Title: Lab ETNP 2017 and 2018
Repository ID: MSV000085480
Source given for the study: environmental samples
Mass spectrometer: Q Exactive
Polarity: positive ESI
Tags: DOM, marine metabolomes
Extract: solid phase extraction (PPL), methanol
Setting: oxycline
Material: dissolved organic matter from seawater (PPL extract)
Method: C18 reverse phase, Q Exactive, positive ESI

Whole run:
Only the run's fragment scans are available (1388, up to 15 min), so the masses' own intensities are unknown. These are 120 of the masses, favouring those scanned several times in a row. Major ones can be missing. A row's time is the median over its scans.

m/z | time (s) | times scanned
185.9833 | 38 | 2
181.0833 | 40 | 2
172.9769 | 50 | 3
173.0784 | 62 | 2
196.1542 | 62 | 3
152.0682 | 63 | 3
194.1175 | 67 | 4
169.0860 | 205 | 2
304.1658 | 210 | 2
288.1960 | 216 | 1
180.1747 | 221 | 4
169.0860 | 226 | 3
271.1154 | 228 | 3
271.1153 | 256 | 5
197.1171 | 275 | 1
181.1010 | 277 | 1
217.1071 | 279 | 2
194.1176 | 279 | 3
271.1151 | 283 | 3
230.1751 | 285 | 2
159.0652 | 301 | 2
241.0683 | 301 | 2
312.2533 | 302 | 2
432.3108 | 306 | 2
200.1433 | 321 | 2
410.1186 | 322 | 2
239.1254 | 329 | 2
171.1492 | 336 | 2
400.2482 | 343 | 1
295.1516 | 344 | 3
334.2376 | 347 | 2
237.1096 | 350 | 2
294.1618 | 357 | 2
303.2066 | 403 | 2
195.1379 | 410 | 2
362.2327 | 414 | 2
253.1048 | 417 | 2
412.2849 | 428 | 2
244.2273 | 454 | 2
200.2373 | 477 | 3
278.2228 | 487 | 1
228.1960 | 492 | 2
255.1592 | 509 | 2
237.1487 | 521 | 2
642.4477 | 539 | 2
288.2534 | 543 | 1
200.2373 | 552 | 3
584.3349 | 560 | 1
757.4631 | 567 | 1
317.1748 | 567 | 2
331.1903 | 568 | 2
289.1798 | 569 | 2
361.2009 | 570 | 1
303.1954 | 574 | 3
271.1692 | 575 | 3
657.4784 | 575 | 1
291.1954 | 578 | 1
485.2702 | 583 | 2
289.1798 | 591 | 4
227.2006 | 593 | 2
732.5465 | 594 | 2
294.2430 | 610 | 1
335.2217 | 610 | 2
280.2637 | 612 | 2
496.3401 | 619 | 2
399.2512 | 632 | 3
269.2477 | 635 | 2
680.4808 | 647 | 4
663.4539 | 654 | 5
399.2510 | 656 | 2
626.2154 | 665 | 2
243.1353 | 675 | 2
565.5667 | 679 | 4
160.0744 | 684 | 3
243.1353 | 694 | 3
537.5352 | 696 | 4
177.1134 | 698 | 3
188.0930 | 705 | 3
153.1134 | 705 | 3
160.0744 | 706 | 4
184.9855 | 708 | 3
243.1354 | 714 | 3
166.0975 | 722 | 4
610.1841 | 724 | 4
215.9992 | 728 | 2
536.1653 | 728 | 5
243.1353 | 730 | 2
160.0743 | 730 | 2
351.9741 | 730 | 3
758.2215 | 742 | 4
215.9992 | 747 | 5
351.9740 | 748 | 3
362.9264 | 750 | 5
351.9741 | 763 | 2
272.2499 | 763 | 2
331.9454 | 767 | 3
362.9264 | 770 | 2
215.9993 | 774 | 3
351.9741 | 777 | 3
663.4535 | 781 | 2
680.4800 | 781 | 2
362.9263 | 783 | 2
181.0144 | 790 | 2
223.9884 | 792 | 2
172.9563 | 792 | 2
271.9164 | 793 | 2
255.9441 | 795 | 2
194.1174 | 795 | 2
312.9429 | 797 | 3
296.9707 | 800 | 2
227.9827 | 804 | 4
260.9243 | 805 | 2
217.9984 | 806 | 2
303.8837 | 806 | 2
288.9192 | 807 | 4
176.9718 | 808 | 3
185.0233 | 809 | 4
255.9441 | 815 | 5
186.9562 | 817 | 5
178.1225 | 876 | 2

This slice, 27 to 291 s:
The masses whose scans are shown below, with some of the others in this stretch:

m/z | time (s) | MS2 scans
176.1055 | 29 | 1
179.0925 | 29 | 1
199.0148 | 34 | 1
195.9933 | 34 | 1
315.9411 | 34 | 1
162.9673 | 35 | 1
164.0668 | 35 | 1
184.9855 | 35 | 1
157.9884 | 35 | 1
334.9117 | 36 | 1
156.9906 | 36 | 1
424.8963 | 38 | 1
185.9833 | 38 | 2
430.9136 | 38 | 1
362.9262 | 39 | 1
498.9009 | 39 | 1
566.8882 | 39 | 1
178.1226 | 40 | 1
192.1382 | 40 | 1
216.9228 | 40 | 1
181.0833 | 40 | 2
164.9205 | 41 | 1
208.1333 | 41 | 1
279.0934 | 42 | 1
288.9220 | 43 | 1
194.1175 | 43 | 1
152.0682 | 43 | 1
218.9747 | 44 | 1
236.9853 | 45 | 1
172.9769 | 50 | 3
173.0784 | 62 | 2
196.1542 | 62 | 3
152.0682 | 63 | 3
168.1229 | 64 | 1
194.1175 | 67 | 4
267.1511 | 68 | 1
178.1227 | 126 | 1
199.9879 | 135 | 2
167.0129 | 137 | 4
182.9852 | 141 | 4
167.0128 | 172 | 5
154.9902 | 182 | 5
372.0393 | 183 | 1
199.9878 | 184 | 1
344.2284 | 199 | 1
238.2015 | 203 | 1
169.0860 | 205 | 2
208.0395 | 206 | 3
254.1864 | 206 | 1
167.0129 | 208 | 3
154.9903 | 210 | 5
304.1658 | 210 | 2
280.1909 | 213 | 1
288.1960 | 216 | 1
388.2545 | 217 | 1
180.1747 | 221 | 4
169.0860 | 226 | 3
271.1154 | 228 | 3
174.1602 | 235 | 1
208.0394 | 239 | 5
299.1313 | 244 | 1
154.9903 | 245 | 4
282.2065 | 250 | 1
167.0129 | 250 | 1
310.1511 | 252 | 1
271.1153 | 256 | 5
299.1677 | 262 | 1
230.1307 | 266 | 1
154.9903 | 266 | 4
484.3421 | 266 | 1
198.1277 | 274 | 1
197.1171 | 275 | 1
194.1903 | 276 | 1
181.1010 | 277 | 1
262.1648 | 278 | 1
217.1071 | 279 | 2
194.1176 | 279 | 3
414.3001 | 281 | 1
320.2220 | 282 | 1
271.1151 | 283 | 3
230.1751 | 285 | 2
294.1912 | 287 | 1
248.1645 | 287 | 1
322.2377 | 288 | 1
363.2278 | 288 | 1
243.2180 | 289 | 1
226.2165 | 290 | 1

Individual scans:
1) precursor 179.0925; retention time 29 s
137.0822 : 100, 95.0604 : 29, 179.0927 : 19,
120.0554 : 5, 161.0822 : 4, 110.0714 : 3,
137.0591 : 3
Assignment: Ion formula C8H11N4O+; adduct and structure open.
Peak formulas, by exact mass:
- m/z 179.0927 precursor
- m/z 161.0822 C8H9N4+
- m/z 137.0822 C6H9N4+
- m/z 120.0554 C6H6N3+
- m/z 95.0604 C5H7N2+

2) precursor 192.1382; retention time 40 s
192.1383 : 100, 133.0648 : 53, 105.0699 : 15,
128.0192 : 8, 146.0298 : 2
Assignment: Ion formula C12H18NO+; adduct and structure open.
Peak formulas, by exact mass:
- m/z 192.1383 precursor
- m/z 133.0648 C9H9O+
- m/z 105.0699 C8H9+

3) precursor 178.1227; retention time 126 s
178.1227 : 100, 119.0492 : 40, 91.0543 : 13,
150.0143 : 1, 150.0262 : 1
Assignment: Ion formula C11H16NO+; adduct and structure open.
Peak formulas, by exact mass:
- m/z 178.1227 precursor
- m/z 119.0492 C8H7O+
- m/z 91.0543 C7H7+
Chance of each structure for C11H16NO [M]+:
- trimethyl(phenacyl)azanium, C[N+](C)(C)CC(=O)c1ccccc1 0.31
- something else 0.69

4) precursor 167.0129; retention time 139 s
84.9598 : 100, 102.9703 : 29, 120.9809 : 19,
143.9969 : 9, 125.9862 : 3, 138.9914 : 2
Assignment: Likely inorganic or metal-containing ion.

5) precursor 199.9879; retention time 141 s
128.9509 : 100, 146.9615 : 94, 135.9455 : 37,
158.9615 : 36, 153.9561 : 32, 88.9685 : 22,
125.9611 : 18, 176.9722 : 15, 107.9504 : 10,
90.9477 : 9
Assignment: Likely inorganic or metal-containing ion.

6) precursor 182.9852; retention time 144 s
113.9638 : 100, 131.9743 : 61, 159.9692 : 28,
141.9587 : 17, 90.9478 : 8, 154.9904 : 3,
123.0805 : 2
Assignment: Likely inorganic or metal-containing ion.

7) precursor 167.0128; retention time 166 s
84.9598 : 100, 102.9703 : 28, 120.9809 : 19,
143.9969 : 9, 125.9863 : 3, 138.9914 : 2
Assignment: Likely inorganic or metal-containing ion.

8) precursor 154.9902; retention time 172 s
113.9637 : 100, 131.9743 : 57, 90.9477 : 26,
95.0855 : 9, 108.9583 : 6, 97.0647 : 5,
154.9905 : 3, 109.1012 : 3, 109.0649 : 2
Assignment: Reads as iron adduct ion (FeC4H7N2O+).

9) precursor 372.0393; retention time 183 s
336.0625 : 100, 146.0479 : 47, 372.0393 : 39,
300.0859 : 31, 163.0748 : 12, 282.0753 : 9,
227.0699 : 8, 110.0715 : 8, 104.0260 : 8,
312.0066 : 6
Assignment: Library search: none. No formula scored well. Mass differences fit HCl to 336.0625. Small ions: 110.0715 C5H8N3+.

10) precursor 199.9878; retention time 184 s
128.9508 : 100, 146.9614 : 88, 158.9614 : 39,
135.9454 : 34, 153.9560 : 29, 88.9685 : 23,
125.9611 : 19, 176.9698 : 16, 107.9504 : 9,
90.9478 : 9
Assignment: Likely inorganic or metal-containing ion.

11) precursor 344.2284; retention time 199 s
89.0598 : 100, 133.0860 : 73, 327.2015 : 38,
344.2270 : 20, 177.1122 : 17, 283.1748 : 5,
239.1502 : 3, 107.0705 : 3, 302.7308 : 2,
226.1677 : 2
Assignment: heptaethylene glycol, OCCOCCOCCOCCOCCOCCOCCO; C14H30O8, [M+NH4]+. No standard was run. Likely class: Organooxygen compounds.
Peak formulas, by exact mass:
- m/z 344.2270 precursor
- m/z 327.2015 C14H31O8+
- m/z 283.1748 C12H27O7+ (piece *OCCOCCOCCOCCOCCOCCO)
- m/z 177.1122 C8H17O4+ (piece *CCOCCOCCOCCO)
- m/z 133.0860 C6H13O3+ (piece *CCOCCOCCO)
- m/z 89.0598 C4H9O2+ (piece *CCOCCO)
Chance of each structure for C14H30O8 [M+NH4]+:
- heptaethylene glycol, OCCOCCOCCOCCOCCOCCOCCO 0.96
- something else 0.04

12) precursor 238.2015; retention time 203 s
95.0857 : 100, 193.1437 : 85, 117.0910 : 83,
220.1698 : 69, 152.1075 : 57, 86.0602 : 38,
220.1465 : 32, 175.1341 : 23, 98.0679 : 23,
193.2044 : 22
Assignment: Best ion formula, uncertain: C11H28NO4+. This scan alone may not settle the call.
Peak formulas, by exact mass:
- m/z 193.1437 C9H21O4+
- m/z 117.0910 C6H13O2+
- m/z 95.0857 C7H11+

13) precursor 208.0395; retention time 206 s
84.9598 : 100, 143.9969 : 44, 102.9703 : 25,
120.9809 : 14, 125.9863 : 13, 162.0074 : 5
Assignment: Reads as calcium adduct ion (CaC7H10N3O2+).

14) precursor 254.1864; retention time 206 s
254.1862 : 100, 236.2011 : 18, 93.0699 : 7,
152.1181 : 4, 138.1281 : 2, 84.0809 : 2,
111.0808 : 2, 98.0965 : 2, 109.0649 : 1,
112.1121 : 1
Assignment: Best ion formula, uncertain: C13H24N3O2+. This ion alone may not settle the call.
Peak formulas, by exact mass:
- m/z 254.1862 precursor
- m/z 152.1181 C8H14N3+
- m/z 138.1281 C9H16N+
- m/z 112.1121 C7H14N+
- m/z 111.0808 C7H11O+
- m/z 109.0649 C7H9O+
- m/z 98.0965 C6H12N+
- m/z 93.0699 C7H9+
- m/z 84.0809 C5H10N+

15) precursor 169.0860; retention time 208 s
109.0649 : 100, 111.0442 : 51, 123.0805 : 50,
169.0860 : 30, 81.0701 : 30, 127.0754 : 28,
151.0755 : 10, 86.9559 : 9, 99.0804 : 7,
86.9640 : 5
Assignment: Ion C9H13O3+, likely [M+H]+ of C9H12O3; structure open.
Peak formulas, by exact mass:
- m/z 169.0860 precursor
- m/z 151.0755 C9H11O2+
- m/z 127.0754 C7H11O2+
- m/z 123.0805 C8H11O+
- m/z 111.0442 C6H7O2+
- m/z 109.0649 C7H9O+
- m/z 99.0804 C6H11O+
- m/z 81.0701 C6H9+
Chance of each structure for C9H12O3 [M+H]+:
- 3-methyl-2-(3-oxobutyl)-2H-furan-5-one, CC(=O)CCC1OC(=O)C=C1C 0.27
- 3,5-dimethyl-5-(2-oxopropyl)furan-2-one, CC(=O)CC1(C)C=C(C)C(=O)O1 0.14
- CC(=O)CCC1=C(C)COC1=O (in silico) 0.05
- something else 0.54

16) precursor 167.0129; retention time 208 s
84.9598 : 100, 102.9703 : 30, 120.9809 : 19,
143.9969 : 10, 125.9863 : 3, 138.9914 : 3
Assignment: Likely inorganic or metal-containing ion.

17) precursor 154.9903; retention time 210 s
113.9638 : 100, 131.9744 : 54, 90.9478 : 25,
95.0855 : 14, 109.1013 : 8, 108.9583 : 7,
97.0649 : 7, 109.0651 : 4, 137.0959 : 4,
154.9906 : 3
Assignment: Reads as iron adduct ion (FeC4H7N2O+).

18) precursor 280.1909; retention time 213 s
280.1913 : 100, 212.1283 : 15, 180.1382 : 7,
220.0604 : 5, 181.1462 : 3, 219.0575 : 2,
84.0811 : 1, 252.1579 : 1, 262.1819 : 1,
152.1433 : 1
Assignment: Best ion formula, uncertain: C16H26NO3+.
Peak formulas, by exact mass:
- m/z 280.1913 precursor
- m/z 212.1283 C11H18NO3+
- m/z 180.1382 C11H18NO+
- m/z 152.1433 C10H18N+
- m/z 84.0811 C5H10N+

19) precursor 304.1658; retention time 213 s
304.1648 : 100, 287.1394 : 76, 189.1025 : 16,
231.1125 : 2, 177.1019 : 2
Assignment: Ion formula C16H22N3O3+; adduct and structure open.
Peak formulas, by exact mass:
- m/z 304.1648 precursor
- m/z 287.1394 C16H19N2O3+
- m/z 189.1025 C11H13N2O+

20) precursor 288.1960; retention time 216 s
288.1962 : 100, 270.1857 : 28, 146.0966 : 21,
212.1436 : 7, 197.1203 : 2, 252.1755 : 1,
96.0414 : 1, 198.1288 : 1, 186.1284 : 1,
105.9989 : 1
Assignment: Ion formula C18H26NO2+; adduct and structure open.
Peak formulas, by exact mass:
- m/z 288.1962 precursor
- m/z 270.1857 C18H24NO+
- m/z 252.1755 C18H22N+
- m/z 212.1436 C15H18N+
- m/z 146.0966 C10H12N+

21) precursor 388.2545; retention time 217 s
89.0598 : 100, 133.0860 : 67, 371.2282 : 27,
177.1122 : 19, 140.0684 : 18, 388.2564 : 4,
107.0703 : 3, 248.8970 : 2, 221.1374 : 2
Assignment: Likely Octaethylene glycol, OCCOCCOCCOCCOCCOCCOCCOCCO (C16H34O9, [M+NH4]+). Likely class: Organooxygen compounds.
Peak formulas, by exact mass:
- m/z 388.2564 precursor
- m/z 371.2282 C16H35O9+
- m/z 177.1122 C8H17O4+ (piece *CCOCCOCCOCCO)
- m/z 133.0860 C6H13O3+ (piece *CCOCCOCCO)
- m/z 89.0598 C4H9O2+ (piece *CCOCCO)
Chance of each structure for C16H34O9 [M+NH4]+:
- Octaethylene glycol, OCCOCCOCCOCCOCCOCCOCCOCCO 0.90
- something else 0.10

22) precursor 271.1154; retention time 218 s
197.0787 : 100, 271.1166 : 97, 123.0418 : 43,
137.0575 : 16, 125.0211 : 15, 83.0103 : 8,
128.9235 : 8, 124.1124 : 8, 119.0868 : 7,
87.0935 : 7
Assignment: Best ion formula, uncertain: C11H20NaO6+.
Peak formulas, by exact mass:
- m/z 271.1166 precursor
- m/z 197.0787 C8H14NaO4+
- m/z 137.0575 C6H10NaO2+
- m/z 125.0211 C4H6NaO3+
- m/z 123.0418 C5H8NaO2+
- m/z 83.0103 C2H4NaO2+

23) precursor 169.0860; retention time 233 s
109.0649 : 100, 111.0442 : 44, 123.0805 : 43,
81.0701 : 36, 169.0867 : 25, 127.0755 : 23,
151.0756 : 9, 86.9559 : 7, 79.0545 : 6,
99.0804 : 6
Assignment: Ion formula C9H13O3+; adduct and structure open.
Peak formulas, by exact mass:
- m/z 169.0867 precursor
- m/z 151.0756 C9H11O2+
- m/z 127.0755 C7H11O2+
- m/z 123.0805 C8H11O+
- m/z 111.0442 C6H7O2+
- m/z 109.0649 C7H9O+
- m/z 99.0804 C6H11O+
- m/z 81.0701 C6H9+
- m/z 79.0545 C6H7+
Chance of each structure for C9H12O3 [M+H]+:
- 3-methyl-2-(3-oxobutyl)-2H-furan-5-one, CC(=O)CCC1OC(=O)C=C1C 0.18
- Epoxyoxophorone, CC1(C)CC(=O)C2OC2(C)C1=O 0.04
- 2-(3-oxobutyl)cyclopentane-1,3-dione, CC(=O)CCC1C(=O)CCC1=O 0.03
- CC(=O)CCC1=C(C)COC1=O (in silico) 0.03
- something else 0.72

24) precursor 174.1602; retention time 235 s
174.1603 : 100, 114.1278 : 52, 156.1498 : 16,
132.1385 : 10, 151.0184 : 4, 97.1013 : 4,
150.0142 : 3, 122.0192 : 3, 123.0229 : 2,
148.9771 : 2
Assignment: Ion C8H20N3O+, likely [M+H]+ of C8H19N3O; structure open.
Peak formulas, by exact mass:
- m/z 174.1603 precursor
- m/z 156.1498 C8H18N3+
- m/z 132.1385 C7H18NO+
- m/z 114.1278 C7H16N+
- m/z 97.1013 C7H13+
Chance of each structure for C8H19N3O [M+H]+:
- 2-(6-hydroxyheptyl)guanidine, CC(O)CCCCCN=C(N)N 0.09
- 2-(3-hydroxyheptyl)guanidine, CCCCC(O)CCN=C(N)N 0.08
- something else 0.83

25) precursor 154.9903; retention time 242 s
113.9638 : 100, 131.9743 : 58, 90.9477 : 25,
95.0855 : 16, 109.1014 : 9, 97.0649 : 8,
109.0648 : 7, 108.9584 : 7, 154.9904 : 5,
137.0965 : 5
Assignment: Reads as iron adduct ion (FeC4H7N2O+).

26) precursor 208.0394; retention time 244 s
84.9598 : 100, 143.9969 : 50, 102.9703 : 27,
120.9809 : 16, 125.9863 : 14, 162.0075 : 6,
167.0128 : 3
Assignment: Reads as calcium adduct ion (CaC7H10N3O2+).

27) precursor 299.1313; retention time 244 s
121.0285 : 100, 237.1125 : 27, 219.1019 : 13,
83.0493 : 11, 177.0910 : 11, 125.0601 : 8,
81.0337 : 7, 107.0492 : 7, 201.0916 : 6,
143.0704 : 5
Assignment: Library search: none. Ranked ion formulas (unconfirmed): C15H23O4S+, score 0.81. Top candidate: [M+H]+ of C15H22O4S. Assuming C15H23O4S+: assigned product ions: 237.1125 C13H17O4+, 219.1019 C13H15O3+, 201.0916 C13H13O2+, 177.0910 C11H13O2+, 143.0704 C7H11O3+, 125.0601 C7H9O2+, 121.0285 C7H5O2+, 107.0492 C7H7O+, 83.0493 C5H7O+, 81.0337 C5H5O+.

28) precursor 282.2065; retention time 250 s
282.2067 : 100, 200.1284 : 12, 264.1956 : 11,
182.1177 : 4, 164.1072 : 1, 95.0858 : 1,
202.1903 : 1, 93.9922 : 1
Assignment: Ion formula C16H28NO3+; adduct and structure open.
Peak formulas, by exact mass:
- m/z 282.2067 precursor
- m/z 264.1956 C16H26NO2+
- m/z 200.1284 C10H18NO3+
- m/z 182.1177 C10H16NO2+
- m/z 164.1072 C10H14NO+
- m/z 95.0858 C7H11+
- m/z 93.9922 C4NO2+

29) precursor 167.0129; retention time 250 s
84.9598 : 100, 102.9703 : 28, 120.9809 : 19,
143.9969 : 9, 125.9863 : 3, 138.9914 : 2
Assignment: Likely inorganic or metal-containing ion.

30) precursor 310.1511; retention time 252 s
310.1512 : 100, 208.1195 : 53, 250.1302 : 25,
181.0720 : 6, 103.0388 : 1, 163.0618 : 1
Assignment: Best ion formula, uncertain: C13H20N5O4+.
Peak formulas, by exact mass:
- m/z 310.1512 precursor
- m/z 250.1302 C11H16N5O2+
- m/z 208.1195 C9H14N5O+
- m/z 181.0720 C7H9N4O2+

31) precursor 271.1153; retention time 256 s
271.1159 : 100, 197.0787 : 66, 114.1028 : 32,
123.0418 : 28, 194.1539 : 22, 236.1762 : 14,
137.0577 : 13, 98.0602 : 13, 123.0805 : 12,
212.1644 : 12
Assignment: Best ion formula, uncertain: C11H20NaO6+. This scan alone may not settle the call.
Peak formulas, by exact mass:
- m/z 271.1159 precursor
- m/z 197.0787 C8H14NaO4+
- m/z 137.0577 C6H10NaO2+
- m/z 123.0805 C8H11O+
- m/z 123.0418 C5H8NaO2+

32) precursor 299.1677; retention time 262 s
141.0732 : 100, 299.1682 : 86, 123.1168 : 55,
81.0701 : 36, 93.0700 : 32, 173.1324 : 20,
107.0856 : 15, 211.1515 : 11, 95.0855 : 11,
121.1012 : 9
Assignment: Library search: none. Ranked ion formulas (unconfirmed): C16H27O3S+, score 0.89. Assuming C16H27O3S+: assigned product ions: 211.1515 C13H23S+, 173.1324 C13H17+, 141.0732 C8H13S+, 123.1168 C9H15+, 121.1012 C9H13+, 107.0856 C8H11+, 95.0855 C7H11+, 93.0700 C7H9+, 81.0701 C6H9+.

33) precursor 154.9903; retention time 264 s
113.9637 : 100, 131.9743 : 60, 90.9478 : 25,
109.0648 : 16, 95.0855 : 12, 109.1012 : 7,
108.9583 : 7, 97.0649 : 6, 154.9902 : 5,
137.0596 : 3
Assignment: Reads as iron adduct ion (FeC4H7N2O+).

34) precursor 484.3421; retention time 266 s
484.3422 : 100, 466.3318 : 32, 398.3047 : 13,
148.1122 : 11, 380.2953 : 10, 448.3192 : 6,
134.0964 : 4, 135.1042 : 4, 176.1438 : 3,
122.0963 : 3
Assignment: Ion formula C30H46NO4+; adduct and structure open.
Peak formulas, by exact mass:
- m/z 484.3422 precursor
- m/z 466.3318 C30H44NO3+
- m/z 398.3047 C26H40NO2+
- m/z 380.2953 C26H38NO+
- m/z 176.1438 C12H18N+
- m/z 148.1122 C10H14N+
- m/z 135.1042 C9H13N+•
- m/z 134.0964 C9H12N+
- m/z 122.0963 C8H12N+

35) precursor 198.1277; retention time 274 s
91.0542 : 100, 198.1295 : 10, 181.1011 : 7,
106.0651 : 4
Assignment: Ion formula C14H16N+; adduct and structure open.
Peak formulas, by exact mass:
- m/z 198.1295 precursor
- m/z 181.1011 C14H13+
- m/z 91.0542 C7H7+

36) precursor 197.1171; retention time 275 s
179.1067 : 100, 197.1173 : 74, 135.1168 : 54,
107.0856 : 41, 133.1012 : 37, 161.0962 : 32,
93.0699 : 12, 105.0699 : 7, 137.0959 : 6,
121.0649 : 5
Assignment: Neutral formula C11H16O3 ([M+H]+); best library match Loliolide, SMILES CC1(C)CC(O)CC2(C)OC(=O)C=C12. (Organoheterocyclic compounds / Benzofurans).
Peak formulas, by exact mass:
- m/z 197.1173 precursor
- m/z 179.1067 C11H15O2+
- m/z 161.0962 C11H13O+
- m/z 137.0959 C9H13O+
- m/z 135.1168 C10H15+
- m/z 133.1012 C10H13+
- m/z 121.0649 C8H9O+
- m/z 107.0856 C8H11+
- m/z 105.0699 C8H9+
- m/z 93.0699 C7H9+

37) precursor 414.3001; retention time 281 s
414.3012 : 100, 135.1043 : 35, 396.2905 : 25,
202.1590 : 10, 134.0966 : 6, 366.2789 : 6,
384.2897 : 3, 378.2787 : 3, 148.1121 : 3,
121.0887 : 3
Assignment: Ion formula C26H40NO3+; adduct and structure open.
Peak formulas, by exact mass:
- m/z 414.3012 precursor
- m/z 396.2905 C26H38NO2+
- m/z 384.2897 C25H38NO2+
- m/z 378.2787 C26H36NO+
- m/z 366.2789 C25H36NO+
- m/z 202.1590 C14H20N+
- m/z 148.1121 C10H14N+
- m/z 135.1043 C9H13N+•
- m/z 134.0966 C9H12N+

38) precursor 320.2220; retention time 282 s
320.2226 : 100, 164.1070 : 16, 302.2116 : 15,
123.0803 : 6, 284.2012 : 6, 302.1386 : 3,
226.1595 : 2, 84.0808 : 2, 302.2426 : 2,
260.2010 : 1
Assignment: Ion formula C19H30NO3+; adduct and structure open.
Peak formulas, by exact mass:
- m/z 320.2226 precursor
- m/z 302.2116 C19H28NO2+
- m/z 284.2012 C19H26NO+
- m/z 260.2010 C17H26NO+
- m/z 226.1595 C16H20N+
- m/z 164.1070 C10H14NO+
- m/z 123.0803 C8H11O+
- m/z 84.0808 C5H10N+

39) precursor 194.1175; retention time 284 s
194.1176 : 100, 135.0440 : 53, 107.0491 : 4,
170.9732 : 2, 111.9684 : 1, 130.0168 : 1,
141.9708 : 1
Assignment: Ion formula C11H16NO2+; adduct and structure open.
Peak formulas, by exact mass:
- m/z 194.1176 precursor
- m/z 135.0440 C8H7O2+
- m/z 107.0491 C7H7O+

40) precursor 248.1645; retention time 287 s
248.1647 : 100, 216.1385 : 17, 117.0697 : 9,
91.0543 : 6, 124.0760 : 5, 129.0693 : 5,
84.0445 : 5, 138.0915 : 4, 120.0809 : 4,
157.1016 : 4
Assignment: Ion C15H22NO2+, likely [M+H]+ of C15H21NO2; structure open.
Peak formulas, by exact mass:
- m/z 248.1647 precursor
- m/z 216.1385 C14H18NO+
- m/z 157.1016 C12H13+
- m/z 138.0915 C8H12NO+
- m/z 129.0693 C10H9+
- m/z 124.0760 C7H10NO+
- m/z 120.0809 C8H10N+
- m/z 117.0697 C9H9+
- m/z 91.0543 C7H7+
- m/z 84.0445 C4H6NO+
Chance of each structure for C15H21NO2 [M+H]+:
- COC(=O)CCC1CCC(Cc2ccccc2)N1 (in silico) 0.20
- something else 0.80

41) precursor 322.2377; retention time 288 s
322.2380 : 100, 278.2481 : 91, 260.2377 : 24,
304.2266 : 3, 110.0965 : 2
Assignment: Ion formula C19H32NO3+; adduct and structure open.
Peak formulas, by exact mass:
- m/z 322.2380 precursor
- m/z 278.2481 C18H32NO+
- m/z 260.2377 C18H30N+

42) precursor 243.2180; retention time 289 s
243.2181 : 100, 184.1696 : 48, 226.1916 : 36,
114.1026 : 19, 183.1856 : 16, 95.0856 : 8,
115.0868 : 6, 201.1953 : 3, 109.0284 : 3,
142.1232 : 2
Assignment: Ion C12H27N4O+, likely [M+H]+ of C12H26N4O; structure open.
Peak formulas, by exact mass:
- m/z 243.2181 precursor
- m/z 226.1916 C12H24N3O+
- m/z 201.1953 C11H25N2O+
- m/z 184.1696 C11H22NO+
- m/z 183.1856 C11H23N2+
- m/z 142.1232 C8H16NO+
- m/z 115.0868 C5H11N2O+
- m/z 114.1026 C5H12N3+
- m/z 95.0856 C7H11+

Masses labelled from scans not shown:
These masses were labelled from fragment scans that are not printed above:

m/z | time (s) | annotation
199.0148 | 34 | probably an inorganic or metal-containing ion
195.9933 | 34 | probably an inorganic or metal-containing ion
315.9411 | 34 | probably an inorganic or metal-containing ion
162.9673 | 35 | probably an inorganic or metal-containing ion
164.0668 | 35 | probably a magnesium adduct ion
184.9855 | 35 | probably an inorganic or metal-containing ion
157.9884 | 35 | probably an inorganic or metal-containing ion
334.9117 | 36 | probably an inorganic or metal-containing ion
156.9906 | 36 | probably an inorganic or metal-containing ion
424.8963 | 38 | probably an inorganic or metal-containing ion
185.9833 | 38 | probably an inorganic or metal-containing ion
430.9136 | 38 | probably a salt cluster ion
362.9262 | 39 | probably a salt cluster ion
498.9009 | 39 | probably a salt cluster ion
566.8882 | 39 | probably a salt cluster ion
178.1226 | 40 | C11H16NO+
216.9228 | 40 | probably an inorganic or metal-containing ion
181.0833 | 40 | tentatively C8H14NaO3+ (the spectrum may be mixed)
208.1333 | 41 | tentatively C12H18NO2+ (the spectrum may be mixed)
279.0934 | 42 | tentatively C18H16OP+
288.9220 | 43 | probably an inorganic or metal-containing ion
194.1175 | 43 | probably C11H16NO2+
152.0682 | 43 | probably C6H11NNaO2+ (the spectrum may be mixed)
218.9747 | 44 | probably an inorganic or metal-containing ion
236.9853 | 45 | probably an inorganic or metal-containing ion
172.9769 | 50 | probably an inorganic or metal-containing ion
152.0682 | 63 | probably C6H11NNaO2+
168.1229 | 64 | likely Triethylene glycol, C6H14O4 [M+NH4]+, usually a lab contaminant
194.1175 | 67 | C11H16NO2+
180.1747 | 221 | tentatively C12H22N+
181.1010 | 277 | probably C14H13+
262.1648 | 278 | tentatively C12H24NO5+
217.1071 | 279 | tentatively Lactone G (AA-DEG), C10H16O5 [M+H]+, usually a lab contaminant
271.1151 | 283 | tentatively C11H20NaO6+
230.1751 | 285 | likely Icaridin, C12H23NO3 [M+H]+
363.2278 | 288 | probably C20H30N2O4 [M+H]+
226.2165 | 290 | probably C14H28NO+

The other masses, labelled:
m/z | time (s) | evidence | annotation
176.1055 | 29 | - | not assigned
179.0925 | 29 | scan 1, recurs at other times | C8H11N4O+ (perhaps background, or a peak's tail)
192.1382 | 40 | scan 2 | C12H18NO+
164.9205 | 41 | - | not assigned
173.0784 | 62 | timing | probably [M+Na]+ of the molecule that gives 168.1229 (likely Triethylene glycol), usually a lab contaminant
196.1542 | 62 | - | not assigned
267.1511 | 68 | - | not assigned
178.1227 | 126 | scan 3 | C11H16NO+
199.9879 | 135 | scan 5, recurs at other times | probably an inorganic or metal-containing ion (perhaps background, or a peak's tail)
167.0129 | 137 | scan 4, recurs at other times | probably an inorganic or metal-containing ion (perhaps background, or a peak's tail)
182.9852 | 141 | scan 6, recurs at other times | probably an inorganic or metal-containing ion (perhaps background, or a peak's tail)
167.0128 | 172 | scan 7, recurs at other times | probably an inorganic or metal-containing ion (perhaps background, or a peak's tail)
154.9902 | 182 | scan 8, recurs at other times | probably an iron adduct ion (perhaps background, or a peak's tail)
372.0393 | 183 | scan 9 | not assigned
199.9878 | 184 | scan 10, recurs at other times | probably an inorganic or metal-containing ion (perhaps background, or a peak's tail)
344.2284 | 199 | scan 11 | heptaethylene glycol, C14H30O8 [M+NH4]+, usually a lab contaminant
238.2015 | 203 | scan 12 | tentatively C11H28NO4+
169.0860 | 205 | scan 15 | probably C9H12O3 [M+H]+
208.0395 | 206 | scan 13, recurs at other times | probably a calcium adduct ion (perhaps background, or a peak's tail)
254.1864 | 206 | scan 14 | tentatively C13H24N3O2+
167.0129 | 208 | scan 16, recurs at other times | probably an inorganic or metal-containing ion (perhaps background, or a peak's tail)
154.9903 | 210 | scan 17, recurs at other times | probably an iron adduct ion (perhaps background, or a peak's tail)
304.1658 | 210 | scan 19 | C16H22N3O3+
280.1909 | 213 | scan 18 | tentatively C16H26NO3+
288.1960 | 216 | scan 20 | C18H26NO2+
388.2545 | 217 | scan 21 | likely Octaethylene glycol, C16H34O9 [M+NH4]+, usually a lab contaminant
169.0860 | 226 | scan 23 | C9H13O3+
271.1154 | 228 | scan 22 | tentatively C11H20NaO6+
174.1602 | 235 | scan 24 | probably C8H19N3O [M+H]+
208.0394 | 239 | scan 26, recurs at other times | probably a calcium adduct ion (perhaps background, or a peak's tail)
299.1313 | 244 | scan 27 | not assigned
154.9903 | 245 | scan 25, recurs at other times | probably an iron adduct ion (perhaps background, or a peak's tail)
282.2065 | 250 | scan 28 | C16H28NO3+
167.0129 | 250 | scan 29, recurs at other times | probably an inorganic or metal-containing ion (perhaps background, or a peak's tail)
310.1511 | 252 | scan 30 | tentatively C13H20N5O4+
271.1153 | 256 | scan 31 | tentatively C11H20NaO6+
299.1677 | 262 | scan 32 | not assigned
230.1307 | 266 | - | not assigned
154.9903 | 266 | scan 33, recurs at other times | probably an iron adduct ion (perhaps background, or a peak's tail)
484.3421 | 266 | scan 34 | C30H46NO4+
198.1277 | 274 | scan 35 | C14H16N+
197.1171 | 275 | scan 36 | putatively Loliolide, C11H16O3 [M+H]+
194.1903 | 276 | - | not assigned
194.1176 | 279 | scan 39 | C11H16NO2+
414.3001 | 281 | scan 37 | C26H40NO3+
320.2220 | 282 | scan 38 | C19H30NO3+
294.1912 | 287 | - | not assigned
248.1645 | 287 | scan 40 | probably C15H21NO2 [M+H]+
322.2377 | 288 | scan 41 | C19H32NO3+
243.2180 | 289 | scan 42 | probably C12H26N4O [M+H]+

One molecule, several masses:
- At 64 s, 2 masses probably come from one molecule, likely Triethylene glycol (C6H14O4), usually a lab contaminant: 168.1229 [M+NH4]+ and 173.0784 [M+Na]+.